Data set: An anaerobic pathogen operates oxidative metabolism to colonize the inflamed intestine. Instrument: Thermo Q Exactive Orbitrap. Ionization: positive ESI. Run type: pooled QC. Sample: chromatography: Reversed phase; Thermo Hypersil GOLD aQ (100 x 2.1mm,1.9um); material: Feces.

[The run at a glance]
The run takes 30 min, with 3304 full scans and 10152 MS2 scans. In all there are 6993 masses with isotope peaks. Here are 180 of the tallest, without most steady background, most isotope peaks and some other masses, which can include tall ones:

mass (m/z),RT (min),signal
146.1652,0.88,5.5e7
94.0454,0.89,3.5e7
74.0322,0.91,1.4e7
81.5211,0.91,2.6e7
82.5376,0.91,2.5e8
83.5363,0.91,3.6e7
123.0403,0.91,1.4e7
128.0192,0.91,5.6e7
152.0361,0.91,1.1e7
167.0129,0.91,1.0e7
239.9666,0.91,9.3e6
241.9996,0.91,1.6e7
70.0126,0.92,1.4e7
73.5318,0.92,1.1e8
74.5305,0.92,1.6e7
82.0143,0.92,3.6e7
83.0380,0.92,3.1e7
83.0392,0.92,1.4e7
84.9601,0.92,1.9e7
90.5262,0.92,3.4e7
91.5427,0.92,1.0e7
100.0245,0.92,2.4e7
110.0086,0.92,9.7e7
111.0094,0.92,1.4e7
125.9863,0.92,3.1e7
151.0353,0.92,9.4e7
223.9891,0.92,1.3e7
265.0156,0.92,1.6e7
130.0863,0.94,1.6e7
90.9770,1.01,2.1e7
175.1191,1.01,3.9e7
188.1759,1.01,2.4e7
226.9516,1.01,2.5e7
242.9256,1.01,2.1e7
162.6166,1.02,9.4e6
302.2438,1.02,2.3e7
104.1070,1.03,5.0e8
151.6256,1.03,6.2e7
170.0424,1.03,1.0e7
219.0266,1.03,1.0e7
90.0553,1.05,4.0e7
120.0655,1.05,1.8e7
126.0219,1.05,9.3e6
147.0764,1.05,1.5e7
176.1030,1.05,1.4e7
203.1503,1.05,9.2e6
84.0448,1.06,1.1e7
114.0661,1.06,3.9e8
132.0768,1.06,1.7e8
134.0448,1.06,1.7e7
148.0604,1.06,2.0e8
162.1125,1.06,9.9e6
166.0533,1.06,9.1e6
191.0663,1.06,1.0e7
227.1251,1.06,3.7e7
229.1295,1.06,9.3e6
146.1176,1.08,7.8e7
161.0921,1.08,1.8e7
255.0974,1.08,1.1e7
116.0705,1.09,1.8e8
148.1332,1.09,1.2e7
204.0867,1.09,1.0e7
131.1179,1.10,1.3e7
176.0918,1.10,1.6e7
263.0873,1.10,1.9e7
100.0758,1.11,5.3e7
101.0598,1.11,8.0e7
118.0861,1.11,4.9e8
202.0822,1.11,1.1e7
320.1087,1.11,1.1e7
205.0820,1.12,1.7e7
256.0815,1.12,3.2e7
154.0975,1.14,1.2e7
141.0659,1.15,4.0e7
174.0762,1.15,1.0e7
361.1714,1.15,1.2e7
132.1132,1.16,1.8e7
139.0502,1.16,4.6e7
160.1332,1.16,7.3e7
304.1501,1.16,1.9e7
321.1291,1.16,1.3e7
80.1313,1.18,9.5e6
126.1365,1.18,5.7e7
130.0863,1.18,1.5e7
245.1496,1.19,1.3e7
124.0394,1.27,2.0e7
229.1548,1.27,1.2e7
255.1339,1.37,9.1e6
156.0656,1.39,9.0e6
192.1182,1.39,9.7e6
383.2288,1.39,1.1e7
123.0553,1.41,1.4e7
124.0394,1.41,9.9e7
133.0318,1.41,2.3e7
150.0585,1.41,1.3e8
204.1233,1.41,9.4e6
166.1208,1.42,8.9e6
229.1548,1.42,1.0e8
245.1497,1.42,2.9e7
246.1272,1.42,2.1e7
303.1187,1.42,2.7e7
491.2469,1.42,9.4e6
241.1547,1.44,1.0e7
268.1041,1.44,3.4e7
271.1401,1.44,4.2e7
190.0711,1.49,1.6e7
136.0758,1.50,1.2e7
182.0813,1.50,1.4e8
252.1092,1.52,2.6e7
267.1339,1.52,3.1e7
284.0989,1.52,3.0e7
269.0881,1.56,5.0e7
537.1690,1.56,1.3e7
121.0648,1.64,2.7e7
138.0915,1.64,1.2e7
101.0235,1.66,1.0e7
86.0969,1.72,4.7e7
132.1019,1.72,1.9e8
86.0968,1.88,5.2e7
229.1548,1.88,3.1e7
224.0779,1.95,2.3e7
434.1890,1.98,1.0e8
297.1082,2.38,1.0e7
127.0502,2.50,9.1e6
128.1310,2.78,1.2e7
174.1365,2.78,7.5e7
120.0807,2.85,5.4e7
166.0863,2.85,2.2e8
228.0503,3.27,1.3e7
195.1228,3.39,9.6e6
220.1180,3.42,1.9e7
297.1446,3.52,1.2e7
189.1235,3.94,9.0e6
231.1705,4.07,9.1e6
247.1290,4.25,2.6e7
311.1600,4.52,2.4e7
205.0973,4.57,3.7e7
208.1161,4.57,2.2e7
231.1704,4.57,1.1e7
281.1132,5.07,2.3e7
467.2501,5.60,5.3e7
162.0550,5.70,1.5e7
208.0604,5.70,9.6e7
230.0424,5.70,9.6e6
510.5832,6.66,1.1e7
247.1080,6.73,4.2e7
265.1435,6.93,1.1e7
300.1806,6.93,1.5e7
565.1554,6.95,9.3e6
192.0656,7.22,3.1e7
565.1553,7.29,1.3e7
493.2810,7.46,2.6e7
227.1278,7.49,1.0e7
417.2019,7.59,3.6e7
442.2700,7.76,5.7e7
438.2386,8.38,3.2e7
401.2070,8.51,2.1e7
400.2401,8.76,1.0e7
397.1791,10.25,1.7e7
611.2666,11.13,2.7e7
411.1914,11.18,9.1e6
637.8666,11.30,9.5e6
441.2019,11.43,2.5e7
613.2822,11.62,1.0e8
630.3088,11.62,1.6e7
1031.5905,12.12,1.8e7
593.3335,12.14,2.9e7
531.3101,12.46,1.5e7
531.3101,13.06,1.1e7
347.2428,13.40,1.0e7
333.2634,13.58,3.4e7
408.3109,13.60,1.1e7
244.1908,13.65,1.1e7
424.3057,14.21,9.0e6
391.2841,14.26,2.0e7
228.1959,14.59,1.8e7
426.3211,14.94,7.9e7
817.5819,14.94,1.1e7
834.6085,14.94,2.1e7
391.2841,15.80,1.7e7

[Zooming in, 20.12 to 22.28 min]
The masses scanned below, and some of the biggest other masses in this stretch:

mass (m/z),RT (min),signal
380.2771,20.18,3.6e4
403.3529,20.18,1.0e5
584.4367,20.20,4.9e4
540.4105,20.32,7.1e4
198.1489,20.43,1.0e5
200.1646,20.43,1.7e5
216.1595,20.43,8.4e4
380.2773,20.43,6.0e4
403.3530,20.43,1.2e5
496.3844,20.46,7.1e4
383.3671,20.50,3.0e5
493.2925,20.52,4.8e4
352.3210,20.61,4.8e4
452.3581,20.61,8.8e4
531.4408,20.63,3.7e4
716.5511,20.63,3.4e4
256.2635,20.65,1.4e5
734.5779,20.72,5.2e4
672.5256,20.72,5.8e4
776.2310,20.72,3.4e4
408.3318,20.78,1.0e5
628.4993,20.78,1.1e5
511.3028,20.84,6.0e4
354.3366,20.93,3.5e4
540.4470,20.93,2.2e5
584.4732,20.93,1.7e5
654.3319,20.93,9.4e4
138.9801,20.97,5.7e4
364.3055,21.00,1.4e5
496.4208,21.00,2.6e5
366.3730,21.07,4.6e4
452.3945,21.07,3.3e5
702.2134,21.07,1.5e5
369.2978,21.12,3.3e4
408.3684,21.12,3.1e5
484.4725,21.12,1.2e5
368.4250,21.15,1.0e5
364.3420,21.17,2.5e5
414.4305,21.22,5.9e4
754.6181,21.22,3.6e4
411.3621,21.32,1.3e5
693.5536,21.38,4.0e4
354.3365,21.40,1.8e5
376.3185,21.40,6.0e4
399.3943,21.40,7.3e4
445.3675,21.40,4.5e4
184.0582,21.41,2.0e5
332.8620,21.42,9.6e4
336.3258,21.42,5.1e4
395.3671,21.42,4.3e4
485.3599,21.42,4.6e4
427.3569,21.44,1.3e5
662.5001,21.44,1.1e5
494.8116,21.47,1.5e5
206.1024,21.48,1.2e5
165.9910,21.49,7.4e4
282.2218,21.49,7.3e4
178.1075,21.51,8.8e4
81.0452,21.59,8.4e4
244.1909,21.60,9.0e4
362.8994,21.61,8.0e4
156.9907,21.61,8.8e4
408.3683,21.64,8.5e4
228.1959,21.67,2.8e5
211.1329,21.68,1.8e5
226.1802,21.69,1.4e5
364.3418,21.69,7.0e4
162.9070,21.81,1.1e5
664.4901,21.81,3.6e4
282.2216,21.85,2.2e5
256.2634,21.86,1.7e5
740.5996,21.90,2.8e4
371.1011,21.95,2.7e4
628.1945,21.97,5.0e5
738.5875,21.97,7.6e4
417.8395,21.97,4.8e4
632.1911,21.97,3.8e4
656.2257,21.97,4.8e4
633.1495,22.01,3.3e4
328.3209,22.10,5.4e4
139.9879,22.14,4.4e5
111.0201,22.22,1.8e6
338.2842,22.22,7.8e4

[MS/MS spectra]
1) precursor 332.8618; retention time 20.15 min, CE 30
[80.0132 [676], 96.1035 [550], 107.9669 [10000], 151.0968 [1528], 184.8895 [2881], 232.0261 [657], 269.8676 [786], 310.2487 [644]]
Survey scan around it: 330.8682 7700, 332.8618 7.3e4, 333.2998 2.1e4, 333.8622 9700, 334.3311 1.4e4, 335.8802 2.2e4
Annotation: Reads as inorganic or metal-containing ion. Confidence 0.80.

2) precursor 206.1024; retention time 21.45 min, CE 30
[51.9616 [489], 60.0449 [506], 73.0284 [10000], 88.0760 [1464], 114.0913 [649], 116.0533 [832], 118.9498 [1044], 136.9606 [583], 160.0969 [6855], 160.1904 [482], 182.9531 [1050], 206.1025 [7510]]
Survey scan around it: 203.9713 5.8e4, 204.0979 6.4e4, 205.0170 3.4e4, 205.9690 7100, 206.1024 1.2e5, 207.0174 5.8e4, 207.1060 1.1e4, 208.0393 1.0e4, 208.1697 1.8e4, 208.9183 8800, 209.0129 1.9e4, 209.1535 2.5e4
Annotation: C8H16NO5+; most likely C8H15NO5 as [M+H]+. No structure assigned. Confidence 0.87. Class: Carboxylic acids and derivatives.
Ranked candidates for C8H15NO5 [M+H]+:
- O=COCCN(CCO)CCOC=O (in silico) 0.12
- something else 0.88
Fragment ions:
- 60.0449 C2H6NO+ (C6H10O4 lost)
- 73.0284 C3H5O2+ (C5H11NO3 lost)
- 88.0760 C4H10NO+ (C4H6O4 lost)
- 114.0913 C6H12NO+ (C2H4O4 lost)
- 160.0969 C7H14NO3+ (CH2O2 lost)
- 206.1025 C8H16NO5+ precursor

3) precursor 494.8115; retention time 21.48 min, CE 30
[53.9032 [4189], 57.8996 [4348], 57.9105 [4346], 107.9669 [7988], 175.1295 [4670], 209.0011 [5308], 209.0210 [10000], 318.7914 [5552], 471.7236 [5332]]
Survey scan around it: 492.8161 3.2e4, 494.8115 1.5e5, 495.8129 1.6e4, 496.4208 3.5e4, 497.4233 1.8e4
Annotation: Reads as inorganic or metal-containing ion. Confidence 0.65.

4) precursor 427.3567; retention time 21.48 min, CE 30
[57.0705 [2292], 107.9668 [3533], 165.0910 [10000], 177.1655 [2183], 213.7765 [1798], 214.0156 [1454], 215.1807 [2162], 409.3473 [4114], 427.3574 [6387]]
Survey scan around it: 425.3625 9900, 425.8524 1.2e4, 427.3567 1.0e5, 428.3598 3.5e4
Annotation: Tentative composition C29H47O2+. A better scan would help confirm this. Confidence 0.82.
Fragment ions:
- 57.0705 C4H9+
- 165.0910 C10H13O2+
- 409.3473 C29H45O+ (H2O lost)
- 427.3574 C29H47O2+ precursor

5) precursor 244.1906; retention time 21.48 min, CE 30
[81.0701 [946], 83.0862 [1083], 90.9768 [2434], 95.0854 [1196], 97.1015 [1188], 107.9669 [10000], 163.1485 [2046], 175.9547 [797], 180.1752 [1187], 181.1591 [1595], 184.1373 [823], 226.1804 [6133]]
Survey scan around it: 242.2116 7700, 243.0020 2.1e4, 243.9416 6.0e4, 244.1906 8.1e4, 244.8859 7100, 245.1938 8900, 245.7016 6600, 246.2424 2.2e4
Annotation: C13H26NO3+; most likely C13H25NO3 as [M+H]+. No structure assigned. Confidence 0.74.
Ranked candidates for C13H25NO3 [M+H]+:
- N-Undecanoylglycine, CCCCCCCCCCC(=O)NCC(=O)O 0.04
- 12-formamidododecanoic acid, O=CNCCCCCCCCCCCC(=O)O 0.04
- 13-amino-13-oxotridecanoic acid, NC(=O)CCCCCCCCCCCC(=O)O (in silico) 0.04
- something else 0.88
Fragment ions:
- 81.0701 C6H9+ (C7H17NO3 lost)
- 83.0862 C6H11+ (C7H15NO3 lost)
- 95.0854 C7H11+ (C6H15NO3 lost)
- 97.1015 C7H13+ (C6H13NO3 lost)
- 163.1485 C12H19+
- 180.1752 C12H22N+ (CH2O2 + H2O lost)
- 181.1591 C12H21O+ (CH5NO2 lost)
- 226.1804 C13H24NO2+ (H2O lost)

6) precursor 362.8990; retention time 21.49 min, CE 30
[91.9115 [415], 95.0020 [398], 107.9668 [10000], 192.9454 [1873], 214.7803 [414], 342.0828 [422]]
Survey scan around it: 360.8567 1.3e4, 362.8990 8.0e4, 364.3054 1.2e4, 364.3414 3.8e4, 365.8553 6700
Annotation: Reads as inorganic or metal-containing ion. Confidence 0.65.

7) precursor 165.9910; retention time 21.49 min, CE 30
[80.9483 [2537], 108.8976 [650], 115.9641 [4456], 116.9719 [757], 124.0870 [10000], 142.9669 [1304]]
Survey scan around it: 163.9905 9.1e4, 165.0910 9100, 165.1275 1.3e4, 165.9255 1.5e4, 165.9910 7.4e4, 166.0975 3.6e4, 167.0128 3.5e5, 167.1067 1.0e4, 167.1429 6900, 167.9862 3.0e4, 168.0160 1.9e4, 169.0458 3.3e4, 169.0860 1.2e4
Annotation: Reads as inorganic or metal-containing ion. Confidence 0.80.

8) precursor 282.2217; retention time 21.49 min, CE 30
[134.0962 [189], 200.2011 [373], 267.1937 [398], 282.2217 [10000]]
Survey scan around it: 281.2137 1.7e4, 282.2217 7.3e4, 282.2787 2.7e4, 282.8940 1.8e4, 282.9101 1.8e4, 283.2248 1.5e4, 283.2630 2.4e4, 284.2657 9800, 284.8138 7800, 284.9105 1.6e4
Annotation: Tentative composition C20H28N+.

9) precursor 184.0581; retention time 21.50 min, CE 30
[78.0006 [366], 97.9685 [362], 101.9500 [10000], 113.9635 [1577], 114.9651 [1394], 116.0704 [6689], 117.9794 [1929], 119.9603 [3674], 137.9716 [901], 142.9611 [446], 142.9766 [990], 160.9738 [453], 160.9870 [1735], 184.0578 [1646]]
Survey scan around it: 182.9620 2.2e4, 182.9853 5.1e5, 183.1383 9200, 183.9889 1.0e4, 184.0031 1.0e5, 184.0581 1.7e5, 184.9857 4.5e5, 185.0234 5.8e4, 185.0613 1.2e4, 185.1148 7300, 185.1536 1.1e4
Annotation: Reads as inorganic or metal-containing ion. Confidence 0.80.

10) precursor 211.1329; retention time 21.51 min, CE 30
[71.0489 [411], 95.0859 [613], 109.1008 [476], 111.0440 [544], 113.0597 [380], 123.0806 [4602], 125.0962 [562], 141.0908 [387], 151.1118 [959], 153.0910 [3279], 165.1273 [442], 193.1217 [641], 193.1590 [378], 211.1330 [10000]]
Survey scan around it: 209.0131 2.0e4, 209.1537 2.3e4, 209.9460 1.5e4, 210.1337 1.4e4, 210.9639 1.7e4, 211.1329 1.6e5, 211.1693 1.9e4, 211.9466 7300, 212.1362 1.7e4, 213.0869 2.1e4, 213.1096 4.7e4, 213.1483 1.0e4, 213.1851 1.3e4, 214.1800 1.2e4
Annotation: The ion is C12H19O3+. Confidence 1.00.
Fragment ions:
- 71.0489 C4H7O+ (C8H12O2 lost)
- 95.0859 C7H11+ (C5H8O3 lost)
- 109.1008 C8H13+ (C4H6O3 lost)
- 111.0440 C6H7O2+ (C6H12O lost)
- 113.0597 C6H9O2+ (C6H10O lost)
- 123.0806 C8H11O+ (C4H8O2 lost)
- 125.0962 C8H13O+ (C4H6O2 lost)
- 141.0908 C8H13O2+ (C4H6O lost)
- 151.1118 C10H15O+ (C2H4O2 lost)
- 153.0910 C9H13O2+ (C3H6O lost)
- 165.1273 C11H17O+ (CH2O2 lost)
- 193.1217 C12H17O2+ (H2O lost)
- 211.1330 C12H19O3+ precursor

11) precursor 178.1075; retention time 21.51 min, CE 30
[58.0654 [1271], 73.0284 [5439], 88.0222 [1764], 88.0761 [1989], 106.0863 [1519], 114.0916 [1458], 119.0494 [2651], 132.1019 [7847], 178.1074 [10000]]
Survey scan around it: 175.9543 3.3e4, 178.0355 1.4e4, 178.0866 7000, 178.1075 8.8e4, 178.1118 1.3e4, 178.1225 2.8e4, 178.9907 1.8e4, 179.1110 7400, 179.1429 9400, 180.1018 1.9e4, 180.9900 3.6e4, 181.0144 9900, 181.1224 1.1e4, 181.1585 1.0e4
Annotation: The ion is C7H16NO4+. Confidence 1.00. Class: Carboxylic acids and derivatives.
Ranked candidates for C7H15NO4 [M+H]+:
- 2-[bis(2-hydroxyethyl)amino]ethyl formate, O=COCCN(CCO)CCO 0.31
- something else 0.69
Fragment ions:
- 58.0654 C3H8N+ (C4H8O4 lost)
- 73.0284 C3H5O2+ (C4H11NO2 lost)
- 88.0761 C4H10NO+ (C3H6O3 lost)
- 106.0863 C4H12NO2+ (C3H4O2 lost)
- 114.0916 C6H12NO+ (CH2O2 + H2O lost)
- 132.1019 C6H14NO2+ (CH2O2 lost)
- 178.1074 C7H16NO4+ precursor

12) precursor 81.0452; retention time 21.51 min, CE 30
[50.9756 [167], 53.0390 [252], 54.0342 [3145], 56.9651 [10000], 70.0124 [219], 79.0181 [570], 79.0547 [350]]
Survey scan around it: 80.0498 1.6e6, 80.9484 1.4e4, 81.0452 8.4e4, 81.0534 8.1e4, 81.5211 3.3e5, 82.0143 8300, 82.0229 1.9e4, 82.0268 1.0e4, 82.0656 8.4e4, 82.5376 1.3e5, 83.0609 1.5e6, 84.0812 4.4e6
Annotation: Losses from the precursor: HCN to 54.0342. Low-mass fragments fit 54.0342 C3H4N+. The spectrum may be mixed.

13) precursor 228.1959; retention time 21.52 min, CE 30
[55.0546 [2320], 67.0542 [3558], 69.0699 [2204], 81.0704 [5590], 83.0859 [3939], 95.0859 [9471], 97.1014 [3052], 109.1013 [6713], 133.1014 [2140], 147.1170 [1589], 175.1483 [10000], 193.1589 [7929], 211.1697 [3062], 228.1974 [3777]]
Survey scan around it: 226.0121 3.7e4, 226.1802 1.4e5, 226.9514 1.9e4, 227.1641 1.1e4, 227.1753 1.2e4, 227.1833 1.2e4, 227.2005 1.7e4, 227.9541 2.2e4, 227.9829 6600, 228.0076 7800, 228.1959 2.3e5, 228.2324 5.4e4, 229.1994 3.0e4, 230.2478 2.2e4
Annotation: The ion is C13H26NO2+. Confidence 1.00. Class: Fatty Acyls.
Fragment ions:
- 55.0546 C4H7+ (C9H19NO2 lost)
- 67.0542 C5H7+ (C8H19NO2 lost)
- 69.0699 C5H9+ (C8H17NO2 lost)
- 81.0704 C6H9+ (C7H17NO2 lost)
- 83.0859 C6H11+ (C7H15NO2 lost)
- 95.0859 C7H11+ (C6H15NO2 lost)
- 97.1014 C7H13+ (C6H13NO2 lost)
- 109.1013 C8H13+ (C5H13NO2 lost)
- 133.1014 C10H13+
- 147.1170 C11H15+
- 175.1483 C13H19+ (2 H2O + NH3 lost)
- 193.1589 C13H21O+ (H2O + NH3 lost)
- 211.1697 C13H23O2+ (NH3 lost)
- 228.1974 C13H26NO2+ precursor

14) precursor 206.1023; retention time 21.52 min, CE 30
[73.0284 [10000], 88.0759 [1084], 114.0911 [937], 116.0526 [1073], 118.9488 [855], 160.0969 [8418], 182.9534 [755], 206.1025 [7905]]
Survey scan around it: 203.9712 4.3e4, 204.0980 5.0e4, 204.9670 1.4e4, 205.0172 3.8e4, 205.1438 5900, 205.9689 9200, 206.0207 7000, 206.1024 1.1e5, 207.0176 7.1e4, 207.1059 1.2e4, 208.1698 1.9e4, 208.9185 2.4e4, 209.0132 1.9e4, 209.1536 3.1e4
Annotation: C8H16NO5+; most likely C8H15NO5 as [M+H]+. No structure assigned. Confidence 0.88. Class: Carboxylic acids and derivatives.
Ranked candidates for C8H15NO5 [M+H]+:
- O=COCCN(CCO)CCOC=O (in silico) 0.12
- something else 0.88
Fragment ions:
- 73.0284 C3H5O2+ (C5H11NO3 lost)
- 88.0759 C4H10NO+ (C4H6O4 lost)
- 114.0911 C6H12NO+ (C2H4O4 lost)
- 160.0969 C7H14NO3+ (CH2O2 lost)
- 206.1025 C8H16NO5+ precursor

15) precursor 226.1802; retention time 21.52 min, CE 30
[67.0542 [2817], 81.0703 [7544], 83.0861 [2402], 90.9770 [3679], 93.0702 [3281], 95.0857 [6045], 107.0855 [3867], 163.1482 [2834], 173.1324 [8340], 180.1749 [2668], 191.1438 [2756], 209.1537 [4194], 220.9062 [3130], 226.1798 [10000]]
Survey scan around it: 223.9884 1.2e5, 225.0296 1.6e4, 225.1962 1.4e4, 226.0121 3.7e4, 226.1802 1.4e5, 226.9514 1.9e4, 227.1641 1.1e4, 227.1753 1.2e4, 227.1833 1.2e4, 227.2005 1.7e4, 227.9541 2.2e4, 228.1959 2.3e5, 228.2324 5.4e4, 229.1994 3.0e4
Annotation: The ion is C13H24NO2+. Confidence 0.98.
Fragment ions:
- 67.0542 C5H7+ (C8H17NO2 lost)
- 81.0703 C6H9+ (C7H15NO2 lost)
- 83.0861 C6H11+ (C7H13NO2 lost)
- 93.0702 C7H9+ (C6H15NO2 lost)
- 95.0857 C7H11+ (C6H13NO2 lost)
- 107.0855 C8H11+ (C5H13NO2 lost)
- 163.1482 C12H19+ (CH5NO2 lost)
- 173.1324 C13H17+ (2 H2O + NH3 lost)
- 180.1749 C12H22N+ (CH2O2 lost)
- 191.1438 C13H19O+ (H2O + NH3 lost)
- 209.1537 C13H21O2+ (NH3 lost)
- 226.1798 C13H24NO2+ precursor

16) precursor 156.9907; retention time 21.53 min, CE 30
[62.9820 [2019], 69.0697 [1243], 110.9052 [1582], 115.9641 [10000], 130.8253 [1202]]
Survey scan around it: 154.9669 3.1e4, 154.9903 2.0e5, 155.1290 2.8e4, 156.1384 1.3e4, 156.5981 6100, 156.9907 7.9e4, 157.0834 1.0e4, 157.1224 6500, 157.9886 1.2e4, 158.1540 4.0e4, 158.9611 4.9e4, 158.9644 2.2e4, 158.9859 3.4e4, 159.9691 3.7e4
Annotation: Reads as inorganic or metal-containing ion. Confidence 0.65.

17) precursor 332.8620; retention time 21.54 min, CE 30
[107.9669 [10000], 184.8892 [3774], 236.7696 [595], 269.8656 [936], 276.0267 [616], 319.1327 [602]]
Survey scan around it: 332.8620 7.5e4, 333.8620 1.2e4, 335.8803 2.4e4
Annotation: Reads as inorganic or metal-containing ion. Confidence 0.80.

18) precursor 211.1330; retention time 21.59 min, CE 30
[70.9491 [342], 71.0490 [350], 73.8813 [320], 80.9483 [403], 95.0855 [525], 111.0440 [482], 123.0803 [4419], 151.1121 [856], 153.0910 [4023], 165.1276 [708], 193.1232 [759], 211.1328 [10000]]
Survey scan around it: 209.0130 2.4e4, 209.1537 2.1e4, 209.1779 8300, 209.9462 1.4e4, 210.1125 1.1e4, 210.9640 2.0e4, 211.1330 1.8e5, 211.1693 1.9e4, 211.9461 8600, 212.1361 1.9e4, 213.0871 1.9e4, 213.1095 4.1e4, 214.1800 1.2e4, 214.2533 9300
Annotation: The ion is C12H19O3+. Confidence 1.00.
Fragment ions:
- 71.0490 C4H7O+ (C8H12O2 lost)
- 95.0855 C7H11+ (C5H8O3 lost)
- 111.0440 C6H7O2+ (C6H12O lost)
- 123.0803 C8H11O+ (C4H8O2 lost)
- 151.1121 C10H15O+ (C2H4O2 lost)
- 153.0910 C9H13O2+ (C3H6O lost)
- 165.1276 C11H17O+ (CH2O2 lost)
- 193.1232 C12H17O2+ (H2O lost)
- 211.1328 C12H19O3+ precursor

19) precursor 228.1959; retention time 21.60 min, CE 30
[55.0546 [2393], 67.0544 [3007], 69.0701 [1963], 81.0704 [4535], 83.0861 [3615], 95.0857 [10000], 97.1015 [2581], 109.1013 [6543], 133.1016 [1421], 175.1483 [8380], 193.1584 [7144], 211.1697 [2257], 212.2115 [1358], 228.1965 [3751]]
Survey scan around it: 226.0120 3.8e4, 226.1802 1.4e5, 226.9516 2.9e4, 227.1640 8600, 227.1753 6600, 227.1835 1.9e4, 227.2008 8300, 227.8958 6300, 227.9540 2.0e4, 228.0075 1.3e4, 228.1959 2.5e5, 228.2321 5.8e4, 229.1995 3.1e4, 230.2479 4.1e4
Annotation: The ion is C13H26NO2+. Confidence 1.00.
Fragment ions:
- 55.0546 C4H7+ (C9H19NO2 lost)
- 67.0544 C5H7+ (C8H19NO2 lost)
- 69.0701 C5H9+ (C8H17NO2 lost)
- 81.0704 C6H9+ (C7H17NO2 lost)
- 83.0861 C6H11+ (C7H15NO2 lost)
- 95.0857 C7H11+ (C6H15NO2 lost)
- 97.1015 C7H13+ (C6H13NO2 lost)
- 109.1013 C8H13+ (C5H13NO2 lost)
- 133.1016 C10H13+
- 175.1483 C13H19+ (2 H2O + NH3 lost)
- 193.1584 C13H21O+ (H2O + NH3 lost)
- 211.1697 C13H23O2+ (NH3 lost)
- 228.1965 C13H26NO2+ precursor

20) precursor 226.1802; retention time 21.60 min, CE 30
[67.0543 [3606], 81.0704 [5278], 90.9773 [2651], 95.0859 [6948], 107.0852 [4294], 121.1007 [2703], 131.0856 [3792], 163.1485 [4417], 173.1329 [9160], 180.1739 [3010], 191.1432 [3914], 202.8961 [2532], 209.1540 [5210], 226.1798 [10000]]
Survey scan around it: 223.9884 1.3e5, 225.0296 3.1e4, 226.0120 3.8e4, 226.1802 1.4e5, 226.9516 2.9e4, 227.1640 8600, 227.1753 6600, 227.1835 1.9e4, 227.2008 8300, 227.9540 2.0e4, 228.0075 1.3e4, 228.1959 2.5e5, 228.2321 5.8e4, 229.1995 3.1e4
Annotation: The ion is C13H24NO2+. Confidence 0.98.
Fragment ions:
- 67.0543 C5H7+ (C8H17NO2 lost)
- 81.0704 C6H9+ (C7H15NO2 lost)
- 95.0859 C7H11+ (C6H13NO2 lost)
- 107.0852 C8H11+ (C5H13NO2 lost)
- 121.1007 C9H13+ (C4H11NO2 lost)
- 131.0856 C10H11+
- 163.1485 C12H19+ (CH5NO2 lost)
- 173.1329 C13H17+ (2 H2O + NH3 lost)
- 180.1739 C12H22N+ (CH2O2 lost)
- 191.1432 C13H19O+ (H2O + NH3 lost)
- 209.1540 C13H21O2+ (NH3 lost)
- 226.1798 C13H24NO2+ precursor

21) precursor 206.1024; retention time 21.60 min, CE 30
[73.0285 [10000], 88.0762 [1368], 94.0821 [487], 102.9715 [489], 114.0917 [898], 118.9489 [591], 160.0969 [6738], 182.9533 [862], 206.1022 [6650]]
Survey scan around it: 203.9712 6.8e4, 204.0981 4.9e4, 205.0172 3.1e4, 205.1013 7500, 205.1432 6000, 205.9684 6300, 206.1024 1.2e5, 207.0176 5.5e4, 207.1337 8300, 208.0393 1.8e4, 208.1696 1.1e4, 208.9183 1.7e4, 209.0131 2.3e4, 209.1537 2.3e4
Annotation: C8H16NO5+; most likely C8H15NO5 as [M+H]+. No structure assigned. Confidence 0.88. Class: Carboxylic acids and derivatives.
Ranked candidates for C8H15NO5 [M+H]+:
- O=COCCN(CCO)CCOC=O (in silico) 0.12
- something else 0.88
Fragment ions:
- 73.0285 C3H5O2+ (C5H11NO3 lost)
- 88.0762 C4H10NO+ (C4H6O4 lost)
- 114.0917 C6H12NO+ (C2H4O4 lost)
- 160.0969 C7H14NO3+ (CH2O2 lost)
- 206.1022 C8H16NO5+ precursor

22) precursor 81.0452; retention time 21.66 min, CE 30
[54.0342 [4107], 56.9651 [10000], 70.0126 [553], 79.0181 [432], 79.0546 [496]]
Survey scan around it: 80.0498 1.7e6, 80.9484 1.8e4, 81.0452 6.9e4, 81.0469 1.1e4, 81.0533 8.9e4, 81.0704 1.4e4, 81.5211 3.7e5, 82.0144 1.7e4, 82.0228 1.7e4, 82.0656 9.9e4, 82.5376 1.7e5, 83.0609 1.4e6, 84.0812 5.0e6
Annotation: Losses from the precursor: HCN to 54.0342. Low-mass fragments fit 54.0342 C3H4N+. The spectrum may be mixed.

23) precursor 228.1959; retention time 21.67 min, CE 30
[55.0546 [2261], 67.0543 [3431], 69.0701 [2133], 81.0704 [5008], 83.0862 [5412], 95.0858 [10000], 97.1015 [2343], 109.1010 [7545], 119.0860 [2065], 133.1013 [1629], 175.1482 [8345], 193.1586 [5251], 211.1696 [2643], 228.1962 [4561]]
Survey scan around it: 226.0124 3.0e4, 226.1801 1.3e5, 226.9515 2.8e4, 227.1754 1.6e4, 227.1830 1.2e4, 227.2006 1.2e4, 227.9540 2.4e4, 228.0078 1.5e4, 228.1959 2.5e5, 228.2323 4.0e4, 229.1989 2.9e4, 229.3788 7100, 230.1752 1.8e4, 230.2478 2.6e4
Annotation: The ion is C13H26NO2+. Confidence 1.00. Class: Fatty Acyls.
Fragment ions:
- 55.0546 C4H7+ (C9H19NO2 lost)
- 67.0543 C5H7+ (C8H19NO2 lost)
- 69.0701 C5H9+ (C8H17NO2 lost)
- 81.0704 C6H9+ (C7H17NO2 lost)
- 83.0862 C6H11+ (C7H15NO2 lost)
- 95.0858 C7H11+ (C6H15NO2 lost)
- 97.1015 C7H13+ (C6H13NO2 lost)
- 109.1010 C8H13+ (C5H13NO2 lost)
- 119.0860 C9H11+
- 133.1013 C10H13+
- 175.1482 C13H19+ (2 H2O + NH3 lost)
- 193.1586 C13H21O+ (H2O + NH3 lost)
- 211.1696 C13H23O2+ (NH3 lost)
- 228.1962 C13H26NO2+ precursor

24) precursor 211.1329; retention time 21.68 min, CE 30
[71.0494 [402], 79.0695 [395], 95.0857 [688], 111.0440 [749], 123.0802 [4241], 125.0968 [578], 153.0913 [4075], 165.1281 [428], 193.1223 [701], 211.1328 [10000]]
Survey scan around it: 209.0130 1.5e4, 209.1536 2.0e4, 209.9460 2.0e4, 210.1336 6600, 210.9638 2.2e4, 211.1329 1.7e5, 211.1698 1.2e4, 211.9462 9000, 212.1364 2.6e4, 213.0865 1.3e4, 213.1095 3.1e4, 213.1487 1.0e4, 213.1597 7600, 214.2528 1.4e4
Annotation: The ion is C12H19O3+. Confidence 1.00.
Fragment ions:
- 71.0494 C4H7O+ (C8H12O2 lost)
- 95.0857 C7H11+ (C5H8O3 lost)
- 111.0440 C6H7O2+ (C6H12O lost)
- 123.0802 C8H11O+ (C4H8O2 lost)
- 125.0968 C8H13O+ (C4H6O2 lost)
- 153.0913 C9H13O2+ (C3H6O lost)
- 165.1281 C11H17O+ (CH2O2 lost)
- 193.1223 C12H17O2+ (H2O lost)
- 211.1328 C12H19O3+ precursor

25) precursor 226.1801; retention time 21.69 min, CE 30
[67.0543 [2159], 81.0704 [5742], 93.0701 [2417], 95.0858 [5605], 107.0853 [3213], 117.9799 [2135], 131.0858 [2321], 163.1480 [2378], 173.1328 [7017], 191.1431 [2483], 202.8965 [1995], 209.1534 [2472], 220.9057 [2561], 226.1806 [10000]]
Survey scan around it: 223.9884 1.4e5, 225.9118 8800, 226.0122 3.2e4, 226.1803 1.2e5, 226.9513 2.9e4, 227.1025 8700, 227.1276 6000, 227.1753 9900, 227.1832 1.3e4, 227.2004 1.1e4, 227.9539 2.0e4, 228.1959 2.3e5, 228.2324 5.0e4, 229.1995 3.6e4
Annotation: The ion is C13H24NO2+. Confidence 0.98.
Fragment ions:
- 67.0543 C5H7+ (C8H17NO2 lost)
- 81.0704 C6H9+ (C7H15NO2 lost)
- 93.0701 C7H9+ (C6H15NO2 lost)
- 95.0858 C7H11+ (C6H13NO2 lost)
- 107.0853 C8H11+ (C5H13NO2 lost)
- 131.0858 C10H11+
- 163.1480 C12H19+ (CH5NO2 lost)
- 173.1328 C13H17+ (2 H2O + NH3 lost)
- 191.1431 C13H19O+ (H2O + NH3 lost)
- 209.1534 C13H21O2+ (NH3 lost)
- 226.1806 C13H24NO2+ precursor

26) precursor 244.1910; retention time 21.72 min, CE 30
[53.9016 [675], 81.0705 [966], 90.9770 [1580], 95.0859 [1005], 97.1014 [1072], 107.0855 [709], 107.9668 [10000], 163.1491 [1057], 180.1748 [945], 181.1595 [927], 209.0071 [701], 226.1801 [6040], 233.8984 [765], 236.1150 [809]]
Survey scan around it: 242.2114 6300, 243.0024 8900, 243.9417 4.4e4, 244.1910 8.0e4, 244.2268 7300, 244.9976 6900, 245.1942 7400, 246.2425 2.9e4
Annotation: C13H26NO3+; most likely C13H25NO3 as [M+H]+. No structure assigned. Some main peaks are unassigned, so the spectrum may be mixed.

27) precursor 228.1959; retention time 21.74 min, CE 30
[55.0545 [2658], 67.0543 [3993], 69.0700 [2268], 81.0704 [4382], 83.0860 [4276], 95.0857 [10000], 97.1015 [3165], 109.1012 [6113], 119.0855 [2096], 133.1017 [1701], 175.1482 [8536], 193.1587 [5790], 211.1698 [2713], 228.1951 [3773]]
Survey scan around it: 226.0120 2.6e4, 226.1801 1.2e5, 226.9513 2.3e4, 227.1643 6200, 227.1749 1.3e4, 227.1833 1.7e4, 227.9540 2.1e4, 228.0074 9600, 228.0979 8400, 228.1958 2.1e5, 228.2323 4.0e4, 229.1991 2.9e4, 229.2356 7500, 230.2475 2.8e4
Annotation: The ion is C13H26NO2+. Confidence 1.00. Class: Fatty Acyls.
Fragment ions:
- 55.0545 C4H7+ (C9H19NO2 lost)
- 67.0543 C5H7+ (C8H19NO2 lost)
- 69.0700 C5H9+ (C8H17NO2 lost)
- 81.0704 C6H9+ (C7H17NO2 lost)
- 83.0860 C6H11+ (C7H15NO2 lost)
- 95.0857 C7H11+ (C6H15NO2 lost)
- 97.1015 C7H13+ (C6H13NO2 lost)
- 109.1012 C8H13+ (C5H13NO2 lost)
- 119.0855 C9H11+
- 133.1017 C10H13+
- 175.1482 C13H19+ (2 H2O + NH3 lost)
- 193.1587 C13H21O+ (H2O + NH3 lost)
- 211.1698 C13H23O2+ (NH3 lost)
- 228.1951 C13H26NO2+ precursor

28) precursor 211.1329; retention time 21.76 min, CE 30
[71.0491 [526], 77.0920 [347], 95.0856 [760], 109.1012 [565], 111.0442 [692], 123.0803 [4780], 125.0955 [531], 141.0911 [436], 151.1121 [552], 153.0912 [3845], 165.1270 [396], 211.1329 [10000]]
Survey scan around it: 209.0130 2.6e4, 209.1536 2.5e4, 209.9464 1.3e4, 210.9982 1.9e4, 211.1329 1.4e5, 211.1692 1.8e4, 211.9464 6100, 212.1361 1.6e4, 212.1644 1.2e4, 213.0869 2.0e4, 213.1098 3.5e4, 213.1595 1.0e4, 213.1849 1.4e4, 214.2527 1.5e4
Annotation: The ion is C12H19O3+. Confidence 1.00.
Fragment ions:
- 71.0491 C4H7O+ (C8H12O2 lost)
- 95.0856 C7H11+ (C5H8O3 lost)
- 109.1012 C8H13+ (C4H6O3 lost)
- 111.0442 C6H7O2+ (C6H12O lost)
- 123.0803 C8H11O+ (C4H8O2 lost)
- 125.0955 C8H13O+ (C4H6O2 lost)
- 141.0911 C8H13O2+ (C4H6O lost)
- 151.1121 C10H15O+ (C2H4O2 lost)
- 153.0912 C9H13O2+ (C3H6O lost)
- 165.1270 C11H17O+ (CH2O2 lost)
- 211.1329 C12H19O3+ precursor

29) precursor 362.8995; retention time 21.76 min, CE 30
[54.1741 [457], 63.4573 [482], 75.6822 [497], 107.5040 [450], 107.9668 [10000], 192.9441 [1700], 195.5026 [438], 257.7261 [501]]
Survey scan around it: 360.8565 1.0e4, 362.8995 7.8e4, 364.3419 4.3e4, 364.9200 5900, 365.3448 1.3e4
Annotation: Probably not a sample metabolite as such: salt cluster ion, N4O12Na5+. A better scan would help confirm this. Confidence 0.95.

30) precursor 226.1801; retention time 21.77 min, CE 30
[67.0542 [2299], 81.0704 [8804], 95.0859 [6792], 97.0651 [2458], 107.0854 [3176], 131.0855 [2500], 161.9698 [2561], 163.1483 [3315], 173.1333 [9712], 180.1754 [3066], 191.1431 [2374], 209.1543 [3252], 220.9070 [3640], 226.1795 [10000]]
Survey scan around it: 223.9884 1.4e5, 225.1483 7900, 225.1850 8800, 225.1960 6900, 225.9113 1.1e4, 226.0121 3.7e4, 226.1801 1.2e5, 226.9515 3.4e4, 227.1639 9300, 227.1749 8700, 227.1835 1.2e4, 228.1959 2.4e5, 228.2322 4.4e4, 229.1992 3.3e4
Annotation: The ion is C13H24NO2+. Confidence 0.98.
Fragment ions:
- 67.0542 C5H7+ (C8H17NO2 lost)
- 81.0704 C6H9+ (C7H15NO2 lost)
- 95.0859 C7H11+ (C6H13NO2 lost)
- 97.0651 C6H9O+ (C7H15NO lost)
- 107.0854 C8H11+ (C5H13NO2 lost)
- 131.0855 C10H11+
- 163.1483 C12H19+ (CH5NO2 lost)
- 173.1333 C13H17+ (2 H2O + NH3 lost)
- 180.1754 C12H22N+ (CH2O2 lost)
- 191.1431 C13H19O+ (H2O + NH3 lost)
- 209.1543 C13H21O2+ (NH3 lost)
- 226.1795 C13H24NO2+ precursor

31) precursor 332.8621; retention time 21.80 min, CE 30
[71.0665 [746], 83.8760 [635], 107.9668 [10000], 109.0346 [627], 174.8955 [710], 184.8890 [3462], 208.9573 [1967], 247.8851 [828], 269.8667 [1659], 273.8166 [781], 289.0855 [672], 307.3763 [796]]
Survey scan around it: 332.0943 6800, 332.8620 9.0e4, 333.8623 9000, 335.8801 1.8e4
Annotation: Reads as inorganic or metal-containing ion. Confidence 0.80.

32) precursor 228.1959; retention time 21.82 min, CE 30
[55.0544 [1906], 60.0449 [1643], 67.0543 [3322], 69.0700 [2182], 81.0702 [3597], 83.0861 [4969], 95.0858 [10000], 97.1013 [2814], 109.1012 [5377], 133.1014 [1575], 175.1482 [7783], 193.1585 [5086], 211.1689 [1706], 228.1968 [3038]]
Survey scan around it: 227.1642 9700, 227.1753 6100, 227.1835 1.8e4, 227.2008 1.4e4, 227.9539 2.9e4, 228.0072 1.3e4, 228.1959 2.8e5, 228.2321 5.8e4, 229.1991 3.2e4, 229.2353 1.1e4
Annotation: The ion is C13H26NO2+. Confidence 1.00. Class: Fatty Acyls.
Fragment ions:
- 55.0544 C4H7+ (C9H19NO2 lost)
- 60.0449 C2H6NO+ (C11H20O lost)
- 67.0543 C5H7+ (C8H19NO2 lost)
- 69.0700 C5H9+ (C8H17NO2 lost)
- 81.0702 C6H9+ (C7H17NO2 lost)
- 83.0861 C6H11+ (C7H15NO2 lost)
- 95.0858 C7H11+ (C6H15NO2 lost)
- 97.1013 C7H13+ (C6H13NO2 lost)
- 109.1012 C8H13+ (C5H13NO2 lost)
- 133.1014 C10H13+
- 175.1482 C13H19+ (2 H2O + NH3 lost)
- 193.1585 C13H21O+ (H2O + NH3 lost)
- 211.1689 C13H23O2+ (NH3 lost)
- 228.1968 C13H26NO2+ precursor

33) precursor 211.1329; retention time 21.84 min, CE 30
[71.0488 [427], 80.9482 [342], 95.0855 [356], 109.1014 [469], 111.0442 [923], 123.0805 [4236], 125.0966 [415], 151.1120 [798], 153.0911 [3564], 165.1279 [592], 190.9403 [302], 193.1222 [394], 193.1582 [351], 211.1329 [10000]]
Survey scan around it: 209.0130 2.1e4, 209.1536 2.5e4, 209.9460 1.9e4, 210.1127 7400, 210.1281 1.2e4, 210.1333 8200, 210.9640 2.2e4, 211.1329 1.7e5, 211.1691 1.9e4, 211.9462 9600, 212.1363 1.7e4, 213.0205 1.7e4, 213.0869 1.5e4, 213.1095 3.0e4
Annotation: The ion is C12H19O3+. Confidence 1.00.
Fragment ions:
- 71.0488 C4H7O+ (C8H12O2 lost)
- 95.0855 C7H11+ (C5H8O3 lost)
- 109.1014 C8H13+ (C4H6O3 lost)
- 111.0442 C6H7O2+ (C6H12O lost)
- 123.0805 C8H11O+ (C4H8O2 lost)
- 125.0966 C8H13O+ (C4H6O2 lost)
- 151.1120 C10H15O+ (C2H4O2 lost)
- 153.0911 C9H13O2+ (C3H6O lost)
- 165.1279 C11H17O+ (CH2O2 lost)
- 193.1222 C12H17O2+ (H2O lost)
- 211.1329 C12H19O3+ precursor

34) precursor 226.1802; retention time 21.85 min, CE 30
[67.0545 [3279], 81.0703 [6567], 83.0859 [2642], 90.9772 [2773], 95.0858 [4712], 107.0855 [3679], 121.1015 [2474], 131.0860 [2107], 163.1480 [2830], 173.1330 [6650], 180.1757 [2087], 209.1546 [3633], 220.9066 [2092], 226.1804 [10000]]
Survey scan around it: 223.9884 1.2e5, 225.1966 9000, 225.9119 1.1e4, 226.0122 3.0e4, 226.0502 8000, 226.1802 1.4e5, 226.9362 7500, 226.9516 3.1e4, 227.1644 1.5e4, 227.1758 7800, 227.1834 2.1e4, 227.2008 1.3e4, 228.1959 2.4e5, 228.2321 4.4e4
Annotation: The ion is C13H24NO2+. Confidence 0.98.
Fragment ions:
- 67.0545 C5H7+ (C8H17NO2 lost)
- 81.0703 C6H9+ (C7H15NO2 lost)
- 83.0859 C6H11+ (C7H13NO2 lost)
- 95.0858 C7H11+ (C6H13NO2 lost)
- 107.0855 C8H11+ (C5H13NO2 lost)
- 121.1015 C9H13+ (C4H11NO2 lost)
- 131.0860 C10H11+
- 163.1480 C12H19+ (CH5NO2 lost)
- 173.1330 C13H17+ (2 H2O + NH3 lost)
- 180.1757 C12H22N+ (CH2O2 lost)
- 209.1546 C13H21O2+ (NH3 lost)
- 226.1804 C13H24NO2+ precursor

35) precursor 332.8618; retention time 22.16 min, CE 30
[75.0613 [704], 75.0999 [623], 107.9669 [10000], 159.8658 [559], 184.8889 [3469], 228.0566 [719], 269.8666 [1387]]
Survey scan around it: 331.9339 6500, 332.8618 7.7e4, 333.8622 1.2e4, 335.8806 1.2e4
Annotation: Reads as inorganic or metal-containing ion. Confidence 0.80.

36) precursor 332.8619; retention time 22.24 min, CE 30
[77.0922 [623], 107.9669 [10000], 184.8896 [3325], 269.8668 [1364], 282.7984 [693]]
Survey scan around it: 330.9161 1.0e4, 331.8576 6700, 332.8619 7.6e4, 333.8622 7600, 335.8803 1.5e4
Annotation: Reads as inorganic or metal-containing ion. Confidence 0.80.

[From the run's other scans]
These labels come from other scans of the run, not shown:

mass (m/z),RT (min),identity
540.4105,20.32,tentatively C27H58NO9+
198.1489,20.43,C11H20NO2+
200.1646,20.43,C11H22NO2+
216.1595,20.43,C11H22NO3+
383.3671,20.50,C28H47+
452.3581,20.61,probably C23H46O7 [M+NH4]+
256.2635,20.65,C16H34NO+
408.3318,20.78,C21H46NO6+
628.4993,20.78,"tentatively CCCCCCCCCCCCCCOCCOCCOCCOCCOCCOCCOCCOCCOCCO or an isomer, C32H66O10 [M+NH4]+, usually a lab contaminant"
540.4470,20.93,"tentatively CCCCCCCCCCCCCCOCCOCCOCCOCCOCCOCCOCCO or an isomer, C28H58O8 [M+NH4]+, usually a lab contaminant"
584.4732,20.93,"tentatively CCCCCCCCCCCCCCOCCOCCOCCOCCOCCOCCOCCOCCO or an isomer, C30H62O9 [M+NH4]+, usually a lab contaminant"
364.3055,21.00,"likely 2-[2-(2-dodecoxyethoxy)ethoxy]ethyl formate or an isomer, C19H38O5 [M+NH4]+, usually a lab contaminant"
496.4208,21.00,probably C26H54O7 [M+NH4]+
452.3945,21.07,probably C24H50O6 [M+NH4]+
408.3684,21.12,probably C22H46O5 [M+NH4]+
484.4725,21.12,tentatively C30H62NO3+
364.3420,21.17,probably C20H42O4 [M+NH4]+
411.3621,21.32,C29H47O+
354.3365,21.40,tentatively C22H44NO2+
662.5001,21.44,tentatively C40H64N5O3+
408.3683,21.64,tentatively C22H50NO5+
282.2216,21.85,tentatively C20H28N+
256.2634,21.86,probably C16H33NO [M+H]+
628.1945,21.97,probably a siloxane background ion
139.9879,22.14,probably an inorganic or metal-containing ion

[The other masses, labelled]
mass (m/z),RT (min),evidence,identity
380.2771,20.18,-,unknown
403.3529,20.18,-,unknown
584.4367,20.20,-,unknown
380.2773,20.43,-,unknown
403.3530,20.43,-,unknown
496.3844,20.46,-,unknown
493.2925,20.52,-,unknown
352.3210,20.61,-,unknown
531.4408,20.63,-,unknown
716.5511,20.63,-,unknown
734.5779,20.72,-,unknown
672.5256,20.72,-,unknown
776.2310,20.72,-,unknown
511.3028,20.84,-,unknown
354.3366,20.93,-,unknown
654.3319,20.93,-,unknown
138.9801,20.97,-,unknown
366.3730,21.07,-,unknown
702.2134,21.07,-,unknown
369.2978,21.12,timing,probably [M+Na]+ of the molecule that gives 364.3420 (C20H42O4)
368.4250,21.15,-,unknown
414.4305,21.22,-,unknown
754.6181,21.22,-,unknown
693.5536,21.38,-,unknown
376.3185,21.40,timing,probably [M+Na]+ of the molecule that gives 354.3365 (tentatively C22H43NO2)
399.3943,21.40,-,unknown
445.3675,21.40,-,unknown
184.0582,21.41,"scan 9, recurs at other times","probably an inorganic or metal-containing ion (perhaps background, or a peak's tail)"
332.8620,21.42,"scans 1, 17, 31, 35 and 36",probably an inorganic or metal-containing ion
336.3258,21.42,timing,probably [M+H-H2O]+ of the molecule that gives 354.3365 (tentatively C22H43NO2)
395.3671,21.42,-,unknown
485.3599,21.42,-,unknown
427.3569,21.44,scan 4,tentatively C29H47O2+
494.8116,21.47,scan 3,probably an inorganic or metal-containing ion
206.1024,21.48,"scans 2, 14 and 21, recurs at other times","probably C8H15NO5 [M+H]+ (perhaps background, or a peak's tail)"
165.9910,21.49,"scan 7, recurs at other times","probably an inorganic or metal-containing ion (perhaps background, or a peak's tail)"
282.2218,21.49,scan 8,tentatively C20H28N+
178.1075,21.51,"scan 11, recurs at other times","C7H16NO4+ (perhaps background, or a peak's tail)"
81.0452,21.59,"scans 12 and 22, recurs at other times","unknown (perhaps background, or a peak's tail)"
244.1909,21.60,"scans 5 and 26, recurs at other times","probably C13H25NO3 [M+H]+ (perhaps background, or a peak's tail)"
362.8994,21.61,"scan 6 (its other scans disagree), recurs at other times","probably an inorganic or metal-containing ion (perhaps background, or a peak's tail)"
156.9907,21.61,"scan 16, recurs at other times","probably an inorganic or metal-containing ion (perhaps background, or a peak's tail)"
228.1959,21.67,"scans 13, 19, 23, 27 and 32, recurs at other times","C13H26NO2+ (perhaps background, or a peak's tail)"
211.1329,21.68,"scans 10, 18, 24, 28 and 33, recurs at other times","C12H19O3+ (perhaps background, or a peak's tail)"
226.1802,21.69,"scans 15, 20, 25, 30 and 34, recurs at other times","C13H24NO2+ (perhaps background, or a peak's tail)"
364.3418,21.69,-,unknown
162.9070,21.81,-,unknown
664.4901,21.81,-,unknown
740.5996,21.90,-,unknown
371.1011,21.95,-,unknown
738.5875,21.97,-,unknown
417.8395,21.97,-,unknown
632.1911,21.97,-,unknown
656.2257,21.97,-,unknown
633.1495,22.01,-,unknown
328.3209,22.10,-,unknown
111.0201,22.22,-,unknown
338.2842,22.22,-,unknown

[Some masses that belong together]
- At 21.17 min, 2 masses probably come from one molecule, C20H42O4: 364.3420 [M+NH4]+ and 369.2978 [M+Na]+.
- At 21.40 min, 3 masses probably come from one molecule, C22H43NO2: 354.3365 [M+H]+, 376.3185 [M+Na]+ and 336.3258 [M+H-H2O]+.